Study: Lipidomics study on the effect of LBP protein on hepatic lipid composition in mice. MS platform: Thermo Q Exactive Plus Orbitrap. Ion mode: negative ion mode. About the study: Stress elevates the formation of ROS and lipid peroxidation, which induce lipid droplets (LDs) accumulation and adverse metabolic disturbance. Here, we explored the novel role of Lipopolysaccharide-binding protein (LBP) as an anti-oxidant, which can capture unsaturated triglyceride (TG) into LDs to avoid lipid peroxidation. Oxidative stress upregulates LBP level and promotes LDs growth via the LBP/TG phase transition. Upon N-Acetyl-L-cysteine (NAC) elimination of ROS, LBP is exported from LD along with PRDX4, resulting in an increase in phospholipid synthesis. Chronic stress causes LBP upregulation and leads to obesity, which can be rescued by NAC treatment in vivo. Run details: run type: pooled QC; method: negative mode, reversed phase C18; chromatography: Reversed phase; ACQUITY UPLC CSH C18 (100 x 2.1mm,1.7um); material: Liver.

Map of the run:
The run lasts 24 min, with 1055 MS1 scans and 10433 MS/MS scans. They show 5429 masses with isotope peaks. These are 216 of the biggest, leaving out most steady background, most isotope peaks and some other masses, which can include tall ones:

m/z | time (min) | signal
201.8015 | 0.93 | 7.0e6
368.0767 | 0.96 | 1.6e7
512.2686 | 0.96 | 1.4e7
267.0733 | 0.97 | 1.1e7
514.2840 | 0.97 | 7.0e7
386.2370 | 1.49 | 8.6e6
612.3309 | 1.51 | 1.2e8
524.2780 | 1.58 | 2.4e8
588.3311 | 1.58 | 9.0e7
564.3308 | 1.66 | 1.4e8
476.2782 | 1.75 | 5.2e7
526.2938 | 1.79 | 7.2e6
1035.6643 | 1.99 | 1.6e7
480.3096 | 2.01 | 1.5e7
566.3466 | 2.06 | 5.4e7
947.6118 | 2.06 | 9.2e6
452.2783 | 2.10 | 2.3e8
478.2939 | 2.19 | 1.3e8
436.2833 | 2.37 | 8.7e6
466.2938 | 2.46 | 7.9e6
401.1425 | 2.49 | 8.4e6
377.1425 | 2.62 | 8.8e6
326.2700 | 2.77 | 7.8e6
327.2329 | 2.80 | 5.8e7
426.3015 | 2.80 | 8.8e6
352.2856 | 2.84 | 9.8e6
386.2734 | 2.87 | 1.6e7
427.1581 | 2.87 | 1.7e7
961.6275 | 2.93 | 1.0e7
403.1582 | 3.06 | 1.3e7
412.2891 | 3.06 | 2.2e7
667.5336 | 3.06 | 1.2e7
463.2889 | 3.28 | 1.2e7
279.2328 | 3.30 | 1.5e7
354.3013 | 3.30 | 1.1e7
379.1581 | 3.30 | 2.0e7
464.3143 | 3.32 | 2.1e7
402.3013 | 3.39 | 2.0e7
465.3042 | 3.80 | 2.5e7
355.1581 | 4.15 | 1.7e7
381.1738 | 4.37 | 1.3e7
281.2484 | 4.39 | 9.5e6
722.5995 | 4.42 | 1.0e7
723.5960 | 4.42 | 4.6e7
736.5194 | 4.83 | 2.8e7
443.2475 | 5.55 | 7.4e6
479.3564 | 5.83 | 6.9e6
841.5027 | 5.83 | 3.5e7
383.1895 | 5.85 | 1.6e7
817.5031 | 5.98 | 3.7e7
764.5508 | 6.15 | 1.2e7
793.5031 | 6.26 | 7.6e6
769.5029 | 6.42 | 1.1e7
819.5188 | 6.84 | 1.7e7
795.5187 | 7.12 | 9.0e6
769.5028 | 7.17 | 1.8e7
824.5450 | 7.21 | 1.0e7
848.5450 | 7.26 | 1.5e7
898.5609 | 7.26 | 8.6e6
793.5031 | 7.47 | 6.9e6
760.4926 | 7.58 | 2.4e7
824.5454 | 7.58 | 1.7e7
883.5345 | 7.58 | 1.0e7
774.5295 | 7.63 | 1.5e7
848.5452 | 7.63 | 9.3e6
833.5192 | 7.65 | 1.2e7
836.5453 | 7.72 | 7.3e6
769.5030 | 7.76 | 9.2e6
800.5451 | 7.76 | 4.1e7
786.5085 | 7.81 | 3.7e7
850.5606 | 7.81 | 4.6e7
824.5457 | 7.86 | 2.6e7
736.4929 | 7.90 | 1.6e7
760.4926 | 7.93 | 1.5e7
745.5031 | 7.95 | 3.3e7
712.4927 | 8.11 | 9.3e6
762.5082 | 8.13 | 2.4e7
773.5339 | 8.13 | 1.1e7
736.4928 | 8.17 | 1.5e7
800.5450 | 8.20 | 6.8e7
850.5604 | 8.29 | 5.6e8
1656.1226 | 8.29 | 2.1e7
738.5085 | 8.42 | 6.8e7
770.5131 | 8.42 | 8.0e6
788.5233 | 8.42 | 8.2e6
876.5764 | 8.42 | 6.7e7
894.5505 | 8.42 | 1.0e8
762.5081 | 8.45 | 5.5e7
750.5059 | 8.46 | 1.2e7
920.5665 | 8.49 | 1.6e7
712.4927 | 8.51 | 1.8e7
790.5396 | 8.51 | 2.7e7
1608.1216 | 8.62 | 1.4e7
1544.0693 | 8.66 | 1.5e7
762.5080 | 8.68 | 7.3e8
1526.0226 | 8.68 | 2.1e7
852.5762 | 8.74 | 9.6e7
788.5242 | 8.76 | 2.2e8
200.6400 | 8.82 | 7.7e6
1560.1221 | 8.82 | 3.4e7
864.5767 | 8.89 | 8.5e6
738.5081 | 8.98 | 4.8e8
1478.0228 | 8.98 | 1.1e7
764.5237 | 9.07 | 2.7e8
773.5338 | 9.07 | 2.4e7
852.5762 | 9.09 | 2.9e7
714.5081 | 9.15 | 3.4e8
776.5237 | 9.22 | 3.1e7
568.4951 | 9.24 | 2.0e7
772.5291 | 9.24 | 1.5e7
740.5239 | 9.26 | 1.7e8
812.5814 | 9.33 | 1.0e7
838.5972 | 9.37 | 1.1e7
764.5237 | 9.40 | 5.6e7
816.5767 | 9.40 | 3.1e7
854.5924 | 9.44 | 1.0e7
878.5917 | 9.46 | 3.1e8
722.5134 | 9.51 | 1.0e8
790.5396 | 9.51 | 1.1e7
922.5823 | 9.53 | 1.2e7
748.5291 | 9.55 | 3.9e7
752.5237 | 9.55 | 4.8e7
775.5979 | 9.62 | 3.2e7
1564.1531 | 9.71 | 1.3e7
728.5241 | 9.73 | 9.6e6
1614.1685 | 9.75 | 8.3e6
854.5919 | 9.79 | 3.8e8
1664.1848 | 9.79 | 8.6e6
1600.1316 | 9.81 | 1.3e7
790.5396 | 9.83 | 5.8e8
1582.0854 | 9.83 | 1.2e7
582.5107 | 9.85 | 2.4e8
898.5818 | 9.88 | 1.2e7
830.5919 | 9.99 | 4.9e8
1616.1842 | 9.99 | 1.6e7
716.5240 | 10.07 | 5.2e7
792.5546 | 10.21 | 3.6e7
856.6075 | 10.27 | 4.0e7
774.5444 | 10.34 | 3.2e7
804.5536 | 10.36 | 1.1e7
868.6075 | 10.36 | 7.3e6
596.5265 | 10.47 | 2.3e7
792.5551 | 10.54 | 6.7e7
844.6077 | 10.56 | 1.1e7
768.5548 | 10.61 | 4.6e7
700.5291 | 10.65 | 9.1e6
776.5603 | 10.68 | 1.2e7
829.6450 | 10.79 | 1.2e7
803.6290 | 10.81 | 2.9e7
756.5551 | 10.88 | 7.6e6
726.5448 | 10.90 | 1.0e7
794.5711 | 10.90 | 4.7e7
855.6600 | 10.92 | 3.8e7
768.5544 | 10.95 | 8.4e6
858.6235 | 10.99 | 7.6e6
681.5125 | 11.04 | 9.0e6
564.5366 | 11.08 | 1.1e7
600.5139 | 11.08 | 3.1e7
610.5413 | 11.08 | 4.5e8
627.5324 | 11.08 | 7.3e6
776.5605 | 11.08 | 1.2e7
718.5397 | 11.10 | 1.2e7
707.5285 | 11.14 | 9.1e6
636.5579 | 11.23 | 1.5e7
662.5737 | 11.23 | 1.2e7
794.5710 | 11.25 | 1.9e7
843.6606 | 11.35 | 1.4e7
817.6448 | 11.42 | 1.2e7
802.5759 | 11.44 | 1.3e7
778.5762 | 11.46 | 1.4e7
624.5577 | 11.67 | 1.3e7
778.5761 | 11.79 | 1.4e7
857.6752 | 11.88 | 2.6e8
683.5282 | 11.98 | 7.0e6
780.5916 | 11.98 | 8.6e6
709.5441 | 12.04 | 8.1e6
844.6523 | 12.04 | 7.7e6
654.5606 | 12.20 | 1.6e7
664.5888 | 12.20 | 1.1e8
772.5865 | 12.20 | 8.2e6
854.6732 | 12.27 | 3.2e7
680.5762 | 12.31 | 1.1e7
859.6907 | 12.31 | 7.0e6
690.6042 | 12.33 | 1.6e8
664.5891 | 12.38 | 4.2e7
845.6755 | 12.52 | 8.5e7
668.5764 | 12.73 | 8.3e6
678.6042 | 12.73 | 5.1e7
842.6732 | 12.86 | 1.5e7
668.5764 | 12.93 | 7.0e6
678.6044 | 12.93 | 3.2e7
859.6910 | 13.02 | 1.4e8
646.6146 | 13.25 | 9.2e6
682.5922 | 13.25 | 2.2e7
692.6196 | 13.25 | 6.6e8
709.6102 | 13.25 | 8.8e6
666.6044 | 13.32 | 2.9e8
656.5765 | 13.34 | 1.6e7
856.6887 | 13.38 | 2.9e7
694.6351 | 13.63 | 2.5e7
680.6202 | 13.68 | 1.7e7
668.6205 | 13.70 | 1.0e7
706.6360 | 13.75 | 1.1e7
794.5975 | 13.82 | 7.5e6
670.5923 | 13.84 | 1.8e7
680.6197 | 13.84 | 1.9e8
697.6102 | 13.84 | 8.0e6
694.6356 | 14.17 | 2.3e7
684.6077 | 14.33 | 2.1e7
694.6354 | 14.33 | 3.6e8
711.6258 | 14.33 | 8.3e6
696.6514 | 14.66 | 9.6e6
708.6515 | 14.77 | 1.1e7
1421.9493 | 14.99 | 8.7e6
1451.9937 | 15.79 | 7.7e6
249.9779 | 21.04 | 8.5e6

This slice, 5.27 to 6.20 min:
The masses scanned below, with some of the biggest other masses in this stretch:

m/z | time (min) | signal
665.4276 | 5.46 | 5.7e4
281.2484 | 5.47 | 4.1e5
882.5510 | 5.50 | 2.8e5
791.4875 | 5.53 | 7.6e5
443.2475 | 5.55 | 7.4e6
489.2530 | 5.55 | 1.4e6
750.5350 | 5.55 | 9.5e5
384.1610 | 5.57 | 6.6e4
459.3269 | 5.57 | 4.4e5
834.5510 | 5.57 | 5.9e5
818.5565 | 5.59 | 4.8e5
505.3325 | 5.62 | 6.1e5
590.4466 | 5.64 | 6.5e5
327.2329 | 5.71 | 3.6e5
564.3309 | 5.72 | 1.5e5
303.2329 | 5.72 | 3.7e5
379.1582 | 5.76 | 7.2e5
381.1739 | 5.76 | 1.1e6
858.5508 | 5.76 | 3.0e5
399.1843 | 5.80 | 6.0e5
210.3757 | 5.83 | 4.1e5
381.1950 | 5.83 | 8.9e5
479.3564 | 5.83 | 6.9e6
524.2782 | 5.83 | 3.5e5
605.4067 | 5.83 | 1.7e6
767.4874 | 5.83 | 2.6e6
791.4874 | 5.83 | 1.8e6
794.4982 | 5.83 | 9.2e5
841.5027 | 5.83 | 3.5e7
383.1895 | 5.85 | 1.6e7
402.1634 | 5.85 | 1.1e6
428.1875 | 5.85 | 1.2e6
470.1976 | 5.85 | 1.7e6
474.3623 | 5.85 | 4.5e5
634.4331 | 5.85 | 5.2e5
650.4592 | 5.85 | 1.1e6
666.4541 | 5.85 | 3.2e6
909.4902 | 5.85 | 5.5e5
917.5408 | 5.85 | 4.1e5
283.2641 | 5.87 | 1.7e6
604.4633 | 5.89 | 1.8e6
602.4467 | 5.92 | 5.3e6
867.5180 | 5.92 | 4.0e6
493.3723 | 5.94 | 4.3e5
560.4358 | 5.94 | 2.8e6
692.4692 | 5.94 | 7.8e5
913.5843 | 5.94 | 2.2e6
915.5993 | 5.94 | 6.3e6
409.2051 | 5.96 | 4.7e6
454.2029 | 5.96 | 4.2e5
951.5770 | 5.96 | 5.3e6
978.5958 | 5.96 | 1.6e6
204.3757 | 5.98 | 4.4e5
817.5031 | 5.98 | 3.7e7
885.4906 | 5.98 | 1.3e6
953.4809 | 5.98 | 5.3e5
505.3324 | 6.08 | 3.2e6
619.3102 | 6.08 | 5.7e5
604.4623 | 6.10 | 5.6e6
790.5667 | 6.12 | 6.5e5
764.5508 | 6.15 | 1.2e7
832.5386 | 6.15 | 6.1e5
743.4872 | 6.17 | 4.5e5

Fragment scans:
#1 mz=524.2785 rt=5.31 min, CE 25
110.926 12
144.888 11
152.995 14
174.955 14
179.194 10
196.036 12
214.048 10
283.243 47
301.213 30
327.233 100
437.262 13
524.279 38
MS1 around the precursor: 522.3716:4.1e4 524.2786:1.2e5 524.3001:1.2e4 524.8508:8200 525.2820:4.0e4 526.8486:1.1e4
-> Fragments are those of a lysophosphatidylethanolamine. Mass fits LPE 22:6, C27H44NO7P, as [M-H]-.

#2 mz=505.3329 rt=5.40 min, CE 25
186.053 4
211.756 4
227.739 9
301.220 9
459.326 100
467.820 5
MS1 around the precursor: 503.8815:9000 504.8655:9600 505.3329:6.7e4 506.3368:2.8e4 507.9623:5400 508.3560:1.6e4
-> Precursor loses CH2O2 to 459.326. Composition C33H45O4-; not identified further. This scan alone may not settle the call.

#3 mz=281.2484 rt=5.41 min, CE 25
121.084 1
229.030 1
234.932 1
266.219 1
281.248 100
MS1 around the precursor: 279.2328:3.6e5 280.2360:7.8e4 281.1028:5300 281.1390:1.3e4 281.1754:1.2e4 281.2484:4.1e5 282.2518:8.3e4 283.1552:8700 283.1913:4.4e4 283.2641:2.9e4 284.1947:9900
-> Tentative composition C18H33O2-. This scan alone may not settle the call.

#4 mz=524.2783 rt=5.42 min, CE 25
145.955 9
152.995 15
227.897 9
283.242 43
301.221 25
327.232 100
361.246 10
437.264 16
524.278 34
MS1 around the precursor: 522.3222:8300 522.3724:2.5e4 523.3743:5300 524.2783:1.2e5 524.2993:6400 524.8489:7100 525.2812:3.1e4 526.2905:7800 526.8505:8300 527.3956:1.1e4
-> Ion C27H43NO7P-, likely [M-H]- of C27H44NO7P; structure open.

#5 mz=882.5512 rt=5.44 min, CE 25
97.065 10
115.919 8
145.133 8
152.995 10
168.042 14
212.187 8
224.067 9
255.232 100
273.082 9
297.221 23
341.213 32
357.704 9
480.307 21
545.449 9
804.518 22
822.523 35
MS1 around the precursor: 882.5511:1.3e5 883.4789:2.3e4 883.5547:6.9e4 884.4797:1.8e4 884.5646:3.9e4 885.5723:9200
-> Ion C47H81NO12P-, likely [M+HCOO]- of C46H80NO10P; structure open.

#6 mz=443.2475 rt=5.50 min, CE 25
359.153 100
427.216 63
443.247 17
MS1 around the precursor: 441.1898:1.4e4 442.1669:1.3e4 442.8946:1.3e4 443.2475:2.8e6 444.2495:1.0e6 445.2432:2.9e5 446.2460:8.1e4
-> Tentative composition C23H39O6S-. This ion alone may not settle the call.

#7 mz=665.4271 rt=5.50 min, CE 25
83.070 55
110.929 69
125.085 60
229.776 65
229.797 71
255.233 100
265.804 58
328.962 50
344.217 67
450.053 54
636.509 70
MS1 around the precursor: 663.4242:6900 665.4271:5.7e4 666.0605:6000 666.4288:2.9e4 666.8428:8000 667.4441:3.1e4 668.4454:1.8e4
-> Tentative composition C37H61O10-. This scan alone may not settle the call. Some main peaks are unassigned, so the spectrum may be mixed.

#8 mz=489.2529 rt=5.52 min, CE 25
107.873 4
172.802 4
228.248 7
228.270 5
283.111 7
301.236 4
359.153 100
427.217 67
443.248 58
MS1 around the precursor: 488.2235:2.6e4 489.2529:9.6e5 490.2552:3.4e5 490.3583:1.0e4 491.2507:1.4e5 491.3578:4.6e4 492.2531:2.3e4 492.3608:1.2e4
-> Precursor loses CH2O2 to 443.248. Tentative composition C24H41O8S-. This scan alone may not settle the call.

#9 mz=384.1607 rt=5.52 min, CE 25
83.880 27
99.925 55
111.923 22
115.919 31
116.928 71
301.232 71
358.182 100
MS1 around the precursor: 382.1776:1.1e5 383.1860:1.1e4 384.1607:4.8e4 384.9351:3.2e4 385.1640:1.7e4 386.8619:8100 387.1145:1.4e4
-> Probably not a sample metabolite as such: iron adduct ion, FeC18H32O5-.

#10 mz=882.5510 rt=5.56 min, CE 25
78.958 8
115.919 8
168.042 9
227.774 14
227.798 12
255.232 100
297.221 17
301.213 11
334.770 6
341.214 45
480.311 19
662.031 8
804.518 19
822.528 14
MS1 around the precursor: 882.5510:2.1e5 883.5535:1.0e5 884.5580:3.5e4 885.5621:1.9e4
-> Precursor loses C2H4O2 to 822.528. Probably PC 38:6;O2, C46H80NO10P, as [M+HCOO]-.

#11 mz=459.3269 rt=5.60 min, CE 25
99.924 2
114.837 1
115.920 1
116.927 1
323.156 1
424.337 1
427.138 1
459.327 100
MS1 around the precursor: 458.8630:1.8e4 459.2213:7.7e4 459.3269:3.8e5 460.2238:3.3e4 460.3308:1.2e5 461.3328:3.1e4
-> Tentative composition C32H43O2-. This ion alone may not settle the call.

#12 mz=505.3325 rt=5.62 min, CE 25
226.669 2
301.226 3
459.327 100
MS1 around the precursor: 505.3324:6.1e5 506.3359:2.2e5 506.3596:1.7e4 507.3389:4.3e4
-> Precursor loses CH2O2 to 459.327. Composition C33H45O4-; not identified further.

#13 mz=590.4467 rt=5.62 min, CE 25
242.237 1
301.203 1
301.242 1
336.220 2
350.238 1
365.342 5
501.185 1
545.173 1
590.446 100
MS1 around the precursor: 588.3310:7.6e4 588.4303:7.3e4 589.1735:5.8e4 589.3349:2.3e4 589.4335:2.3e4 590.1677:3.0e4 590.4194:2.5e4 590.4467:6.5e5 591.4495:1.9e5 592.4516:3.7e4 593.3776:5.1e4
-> Formula candidates: C32H64NO6S-, score 0.30.

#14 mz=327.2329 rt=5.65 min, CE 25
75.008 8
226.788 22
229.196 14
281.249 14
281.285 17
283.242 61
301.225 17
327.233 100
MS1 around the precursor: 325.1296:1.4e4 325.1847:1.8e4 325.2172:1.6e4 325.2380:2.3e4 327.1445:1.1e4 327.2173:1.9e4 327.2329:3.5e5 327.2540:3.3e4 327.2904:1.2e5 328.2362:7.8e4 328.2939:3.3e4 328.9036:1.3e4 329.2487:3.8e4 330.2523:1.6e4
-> Precursor loses CO2 to 283.242. Tentative composition C22H31O2-. May be an in-source fragment.

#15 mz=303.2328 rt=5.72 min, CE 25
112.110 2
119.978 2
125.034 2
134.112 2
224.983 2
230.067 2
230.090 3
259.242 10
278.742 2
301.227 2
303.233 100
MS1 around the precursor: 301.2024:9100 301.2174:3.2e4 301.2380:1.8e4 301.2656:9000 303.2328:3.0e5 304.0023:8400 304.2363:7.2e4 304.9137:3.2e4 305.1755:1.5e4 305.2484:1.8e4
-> Precursor loses CO2 to 259.242. Tentative composition C20H31O2-. May be an in-source fragment.

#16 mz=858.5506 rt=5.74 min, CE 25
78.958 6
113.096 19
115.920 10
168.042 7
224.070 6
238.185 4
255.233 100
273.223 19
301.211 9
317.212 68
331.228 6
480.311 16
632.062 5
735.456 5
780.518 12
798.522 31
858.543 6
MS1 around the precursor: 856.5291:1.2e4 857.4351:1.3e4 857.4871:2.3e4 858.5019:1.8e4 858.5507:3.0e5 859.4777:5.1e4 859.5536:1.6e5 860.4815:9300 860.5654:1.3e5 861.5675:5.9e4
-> Peaks explained: 780.518 C43H75NO9P-, 317.212 C20H29O3-, 273.223 C19H29O-, 255.233 C16H31O2-, 168.042 C4H11NO4P-, 113.096 C7H13O-. Probably PC 36:4;O2, C44H80NO10P, as [M+HCOO]-.

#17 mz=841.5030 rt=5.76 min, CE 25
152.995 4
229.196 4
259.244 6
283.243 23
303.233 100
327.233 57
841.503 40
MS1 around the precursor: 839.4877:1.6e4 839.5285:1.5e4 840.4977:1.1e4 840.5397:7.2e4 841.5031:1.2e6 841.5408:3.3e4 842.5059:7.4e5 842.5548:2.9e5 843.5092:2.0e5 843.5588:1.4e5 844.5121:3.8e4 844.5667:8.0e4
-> Level 3: PG 20:4_22:6 | C48H75O10P | [M-H]-.

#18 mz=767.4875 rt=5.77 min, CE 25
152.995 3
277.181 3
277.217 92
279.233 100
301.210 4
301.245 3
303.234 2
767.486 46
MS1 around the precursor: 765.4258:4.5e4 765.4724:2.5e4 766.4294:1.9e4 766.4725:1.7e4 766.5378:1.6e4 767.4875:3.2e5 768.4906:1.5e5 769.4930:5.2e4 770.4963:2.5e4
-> Fragment formulas: 279.233 C18H31O2-, 277.217 C18H29O2-. PG 18:2_18:3, C42H73O10P, [M-H]-; phosphatidylglycerol (or its isomer BMP) by its class-specific fragments.

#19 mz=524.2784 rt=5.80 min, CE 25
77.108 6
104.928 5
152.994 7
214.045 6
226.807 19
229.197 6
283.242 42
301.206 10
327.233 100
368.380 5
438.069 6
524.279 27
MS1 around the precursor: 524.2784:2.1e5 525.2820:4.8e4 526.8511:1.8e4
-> Assigned ions: 327.233 C22H31O2-, 283.242 C21H31-. Ion C27H43NO7P-, likely [M-H]- of C27H44NO7P; structure open. Likely class: Glycerophospholipids.

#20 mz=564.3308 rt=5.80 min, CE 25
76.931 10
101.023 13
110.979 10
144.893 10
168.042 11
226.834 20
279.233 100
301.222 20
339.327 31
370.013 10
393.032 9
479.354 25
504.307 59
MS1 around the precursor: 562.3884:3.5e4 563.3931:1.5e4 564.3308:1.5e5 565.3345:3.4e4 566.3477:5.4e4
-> [M+HCOO]- of LPC 18:2, C26H50NO7P (rule-based lipid annotation).

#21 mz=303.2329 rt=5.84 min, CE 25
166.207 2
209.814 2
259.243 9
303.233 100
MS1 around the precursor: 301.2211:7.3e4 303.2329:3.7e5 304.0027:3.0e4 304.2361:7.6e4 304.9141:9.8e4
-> Composition C20H31O2-; not identified further. May be an in-source fragment.

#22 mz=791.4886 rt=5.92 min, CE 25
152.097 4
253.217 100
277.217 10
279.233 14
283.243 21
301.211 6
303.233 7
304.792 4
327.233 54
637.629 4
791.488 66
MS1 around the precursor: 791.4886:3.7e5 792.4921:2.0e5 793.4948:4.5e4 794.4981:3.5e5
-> Assigned product ions: 327.233 C22H31O2-, 253.217 C16H29O2-. Tentative composition C44H72O10P-.

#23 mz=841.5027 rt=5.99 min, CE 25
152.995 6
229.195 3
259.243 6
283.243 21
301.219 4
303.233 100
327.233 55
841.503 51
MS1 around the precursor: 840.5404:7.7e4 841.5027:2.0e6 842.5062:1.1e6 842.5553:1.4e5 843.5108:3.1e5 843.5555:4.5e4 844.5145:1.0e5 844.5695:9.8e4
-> Fragments: 327.233 C22H31O2-, 303.233 C20H31O2-, 283.243 C21H31-, 259.243 C19H31-, 152.995 C3H6O5P-. Fragments are those of a phosphatidylglycerol (or its isomer BMP). Mass fits PG 20:4_22:6, C48H75O10P, as [M-H]-. Chain lengths come from the fragments; sn-positions and double-bond positions are open.

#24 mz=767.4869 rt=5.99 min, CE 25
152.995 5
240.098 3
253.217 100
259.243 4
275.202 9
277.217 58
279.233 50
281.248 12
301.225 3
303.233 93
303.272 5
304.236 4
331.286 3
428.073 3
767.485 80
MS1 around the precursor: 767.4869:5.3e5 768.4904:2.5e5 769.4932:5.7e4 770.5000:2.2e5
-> Level 3: PG 36:5 | C42H73O10P | [M-H]-.

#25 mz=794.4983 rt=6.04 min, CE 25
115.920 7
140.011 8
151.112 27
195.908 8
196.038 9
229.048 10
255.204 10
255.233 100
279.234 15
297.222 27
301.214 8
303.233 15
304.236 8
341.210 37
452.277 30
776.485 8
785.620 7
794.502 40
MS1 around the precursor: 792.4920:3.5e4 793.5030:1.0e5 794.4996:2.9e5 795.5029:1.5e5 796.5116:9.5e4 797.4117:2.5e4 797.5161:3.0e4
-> Level 3: C43H74NO10P | [M-H]- | PE 38:6;O2 or isomer. Sum composition; the individual chains are not resolved.

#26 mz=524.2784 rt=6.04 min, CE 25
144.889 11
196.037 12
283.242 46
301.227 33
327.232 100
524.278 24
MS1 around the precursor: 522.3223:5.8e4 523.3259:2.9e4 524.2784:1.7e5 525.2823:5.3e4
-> LPE 22:6, C27H44NO7P, [M-H]-; lysophosphatidylethanolamine by its class-specific fragments.

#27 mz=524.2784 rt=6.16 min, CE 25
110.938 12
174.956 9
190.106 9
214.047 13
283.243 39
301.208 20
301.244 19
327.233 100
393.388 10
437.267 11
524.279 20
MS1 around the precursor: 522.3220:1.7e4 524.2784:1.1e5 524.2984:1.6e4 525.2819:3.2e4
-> [M-H]- of LPE 22:6, C27H44NO7P (rule-based lipid annotation).

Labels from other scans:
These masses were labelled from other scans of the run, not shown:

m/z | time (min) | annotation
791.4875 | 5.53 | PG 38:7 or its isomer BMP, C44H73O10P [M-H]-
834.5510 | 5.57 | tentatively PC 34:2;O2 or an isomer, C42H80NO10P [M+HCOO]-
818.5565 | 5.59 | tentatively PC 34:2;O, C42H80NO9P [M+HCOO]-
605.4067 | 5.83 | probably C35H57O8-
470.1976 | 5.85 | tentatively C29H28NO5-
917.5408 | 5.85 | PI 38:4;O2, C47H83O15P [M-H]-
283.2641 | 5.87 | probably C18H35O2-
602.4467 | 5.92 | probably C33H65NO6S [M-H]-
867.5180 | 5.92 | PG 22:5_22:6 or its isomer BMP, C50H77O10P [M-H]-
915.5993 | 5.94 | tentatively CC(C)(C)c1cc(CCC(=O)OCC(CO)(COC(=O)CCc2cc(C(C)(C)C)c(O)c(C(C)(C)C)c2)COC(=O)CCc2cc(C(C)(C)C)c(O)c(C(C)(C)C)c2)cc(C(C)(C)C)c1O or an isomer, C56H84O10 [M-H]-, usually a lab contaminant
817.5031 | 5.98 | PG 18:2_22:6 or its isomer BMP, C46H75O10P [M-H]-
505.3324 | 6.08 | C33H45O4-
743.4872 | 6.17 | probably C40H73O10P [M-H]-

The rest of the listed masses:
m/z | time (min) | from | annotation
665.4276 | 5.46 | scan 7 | tentatively C37H61O10- (the spectrum may be mixed)
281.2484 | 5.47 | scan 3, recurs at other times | tentatively C18H33O2- (perhaps background, or a peak's tail)
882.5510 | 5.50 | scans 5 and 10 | likely PC 38:6;O2, C46H80NO10P [M+HCOO]-
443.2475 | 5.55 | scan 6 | tentatively C23H39O6S-
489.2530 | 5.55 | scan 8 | tentatively C24H41O8S-
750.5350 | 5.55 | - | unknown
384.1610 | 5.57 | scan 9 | probably an iron adduct ion
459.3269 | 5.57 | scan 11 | tentatively C32H43O2-
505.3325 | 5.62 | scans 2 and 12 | probably C33H45O4-
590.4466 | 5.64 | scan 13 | unknown
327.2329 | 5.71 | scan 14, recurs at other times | tentatively C22H31O2- (perhaps background, or a peak's tail)
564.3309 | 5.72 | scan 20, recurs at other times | LPC 18:2, C26H50NO7P [M+HCOO]- (perhaps background, or a peak's tail)
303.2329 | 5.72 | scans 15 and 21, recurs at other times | tentatively C20H31O2- (perhaps background, or a peak's tail)
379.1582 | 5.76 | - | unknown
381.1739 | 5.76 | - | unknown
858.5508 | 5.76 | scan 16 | likely PC 36:4;O2, C44H80NO10P [M+HCOO]-
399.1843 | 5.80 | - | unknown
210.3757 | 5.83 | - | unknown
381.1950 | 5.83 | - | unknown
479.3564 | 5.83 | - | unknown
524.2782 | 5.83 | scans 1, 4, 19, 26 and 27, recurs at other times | LPE 22:6, C27H44NO7P [M-H]- (perhaps background, or a peak's tail)
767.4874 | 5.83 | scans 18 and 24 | PG 18:2_18:3 or its isomer BMP, C42H73O10P [M-H]-
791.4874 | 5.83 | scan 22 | tentatively C44H72O10P-
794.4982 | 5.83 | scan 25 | tentatively PE 38:6;O2 or an isomer, C43H74NO10P [M-H]-
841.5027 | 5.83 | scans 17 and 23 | PG 20:4_22:6 or its isomer BMP, C48H75O10P [M-H]-
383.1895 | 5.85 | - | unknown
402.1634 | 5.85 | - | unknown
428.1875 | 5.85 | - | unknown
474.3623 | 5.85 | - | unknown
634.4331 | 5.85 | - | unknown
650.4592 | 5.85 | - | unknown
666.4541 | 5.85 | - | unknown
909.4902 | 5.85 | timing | probably [M-H+HCOONa]- of the molecule that gives 841.5027 (PG 20:4_22:6 or its isomer BMP)
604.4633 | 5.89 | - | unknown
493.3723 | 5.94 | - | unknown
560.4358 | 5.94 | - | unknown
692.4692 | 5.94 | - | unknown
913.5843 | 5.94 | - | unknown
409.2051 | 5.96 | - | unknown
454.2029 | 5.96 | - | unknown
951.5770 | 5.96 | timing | probably [M+Cl]- of the molecule that gives 915.5993 (C56H84O10), usually a lab contaminant
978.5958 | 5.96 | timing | probably [M+NO3]- of the molecule that gives 915.5993 (C56H84O10), usually a lab contaminant
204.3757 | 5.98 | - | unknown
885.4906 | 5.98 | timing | probably [M-H+HCOONa]- of the molecule that gives 817.5031 (PG 18:2_22:6 or its isomer BMP)
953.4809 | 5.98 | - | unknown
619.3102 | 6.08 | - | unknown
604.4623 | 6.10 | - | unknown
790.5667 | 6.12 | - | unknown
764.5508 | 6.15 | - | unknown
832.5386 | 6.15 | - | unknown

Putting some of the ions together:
- At 5.83 min, 2 masses probably come from one molecule, PG 20:4_22:6 or its isomer BMP (C48H75O10P): 841.5027 [M-H]- and 909.4902 [M-H+HCOONa]-.
- At 5.94 min, 3 masses probably come from one molecule, tentatively CC(C)(C)c1cc(CCC(=O)OCC(CO)(COC(=O)CCc2cc(C(C)(C)C)c(O)c(C(C)(C)C)c2)COC(=O)CCc2cc(C(C)(C)C)c(O)c(C(C)(C)C)c2)cc(C(C)(C)C)c1O or an isomer (C56H84O10), usually a lab contaminant: 915.5993 [M-H]-, 951.5770 [M+Cl]- and 978.5958 [M+NO3]-.
- At 5.98 min, 2 masses probably come from one molecule, PG 18:2_22:6 or its isomer BMP (C46H75O10P): 817.5031 [M-H]- and 885.4906 [M-H+HCOONa]-.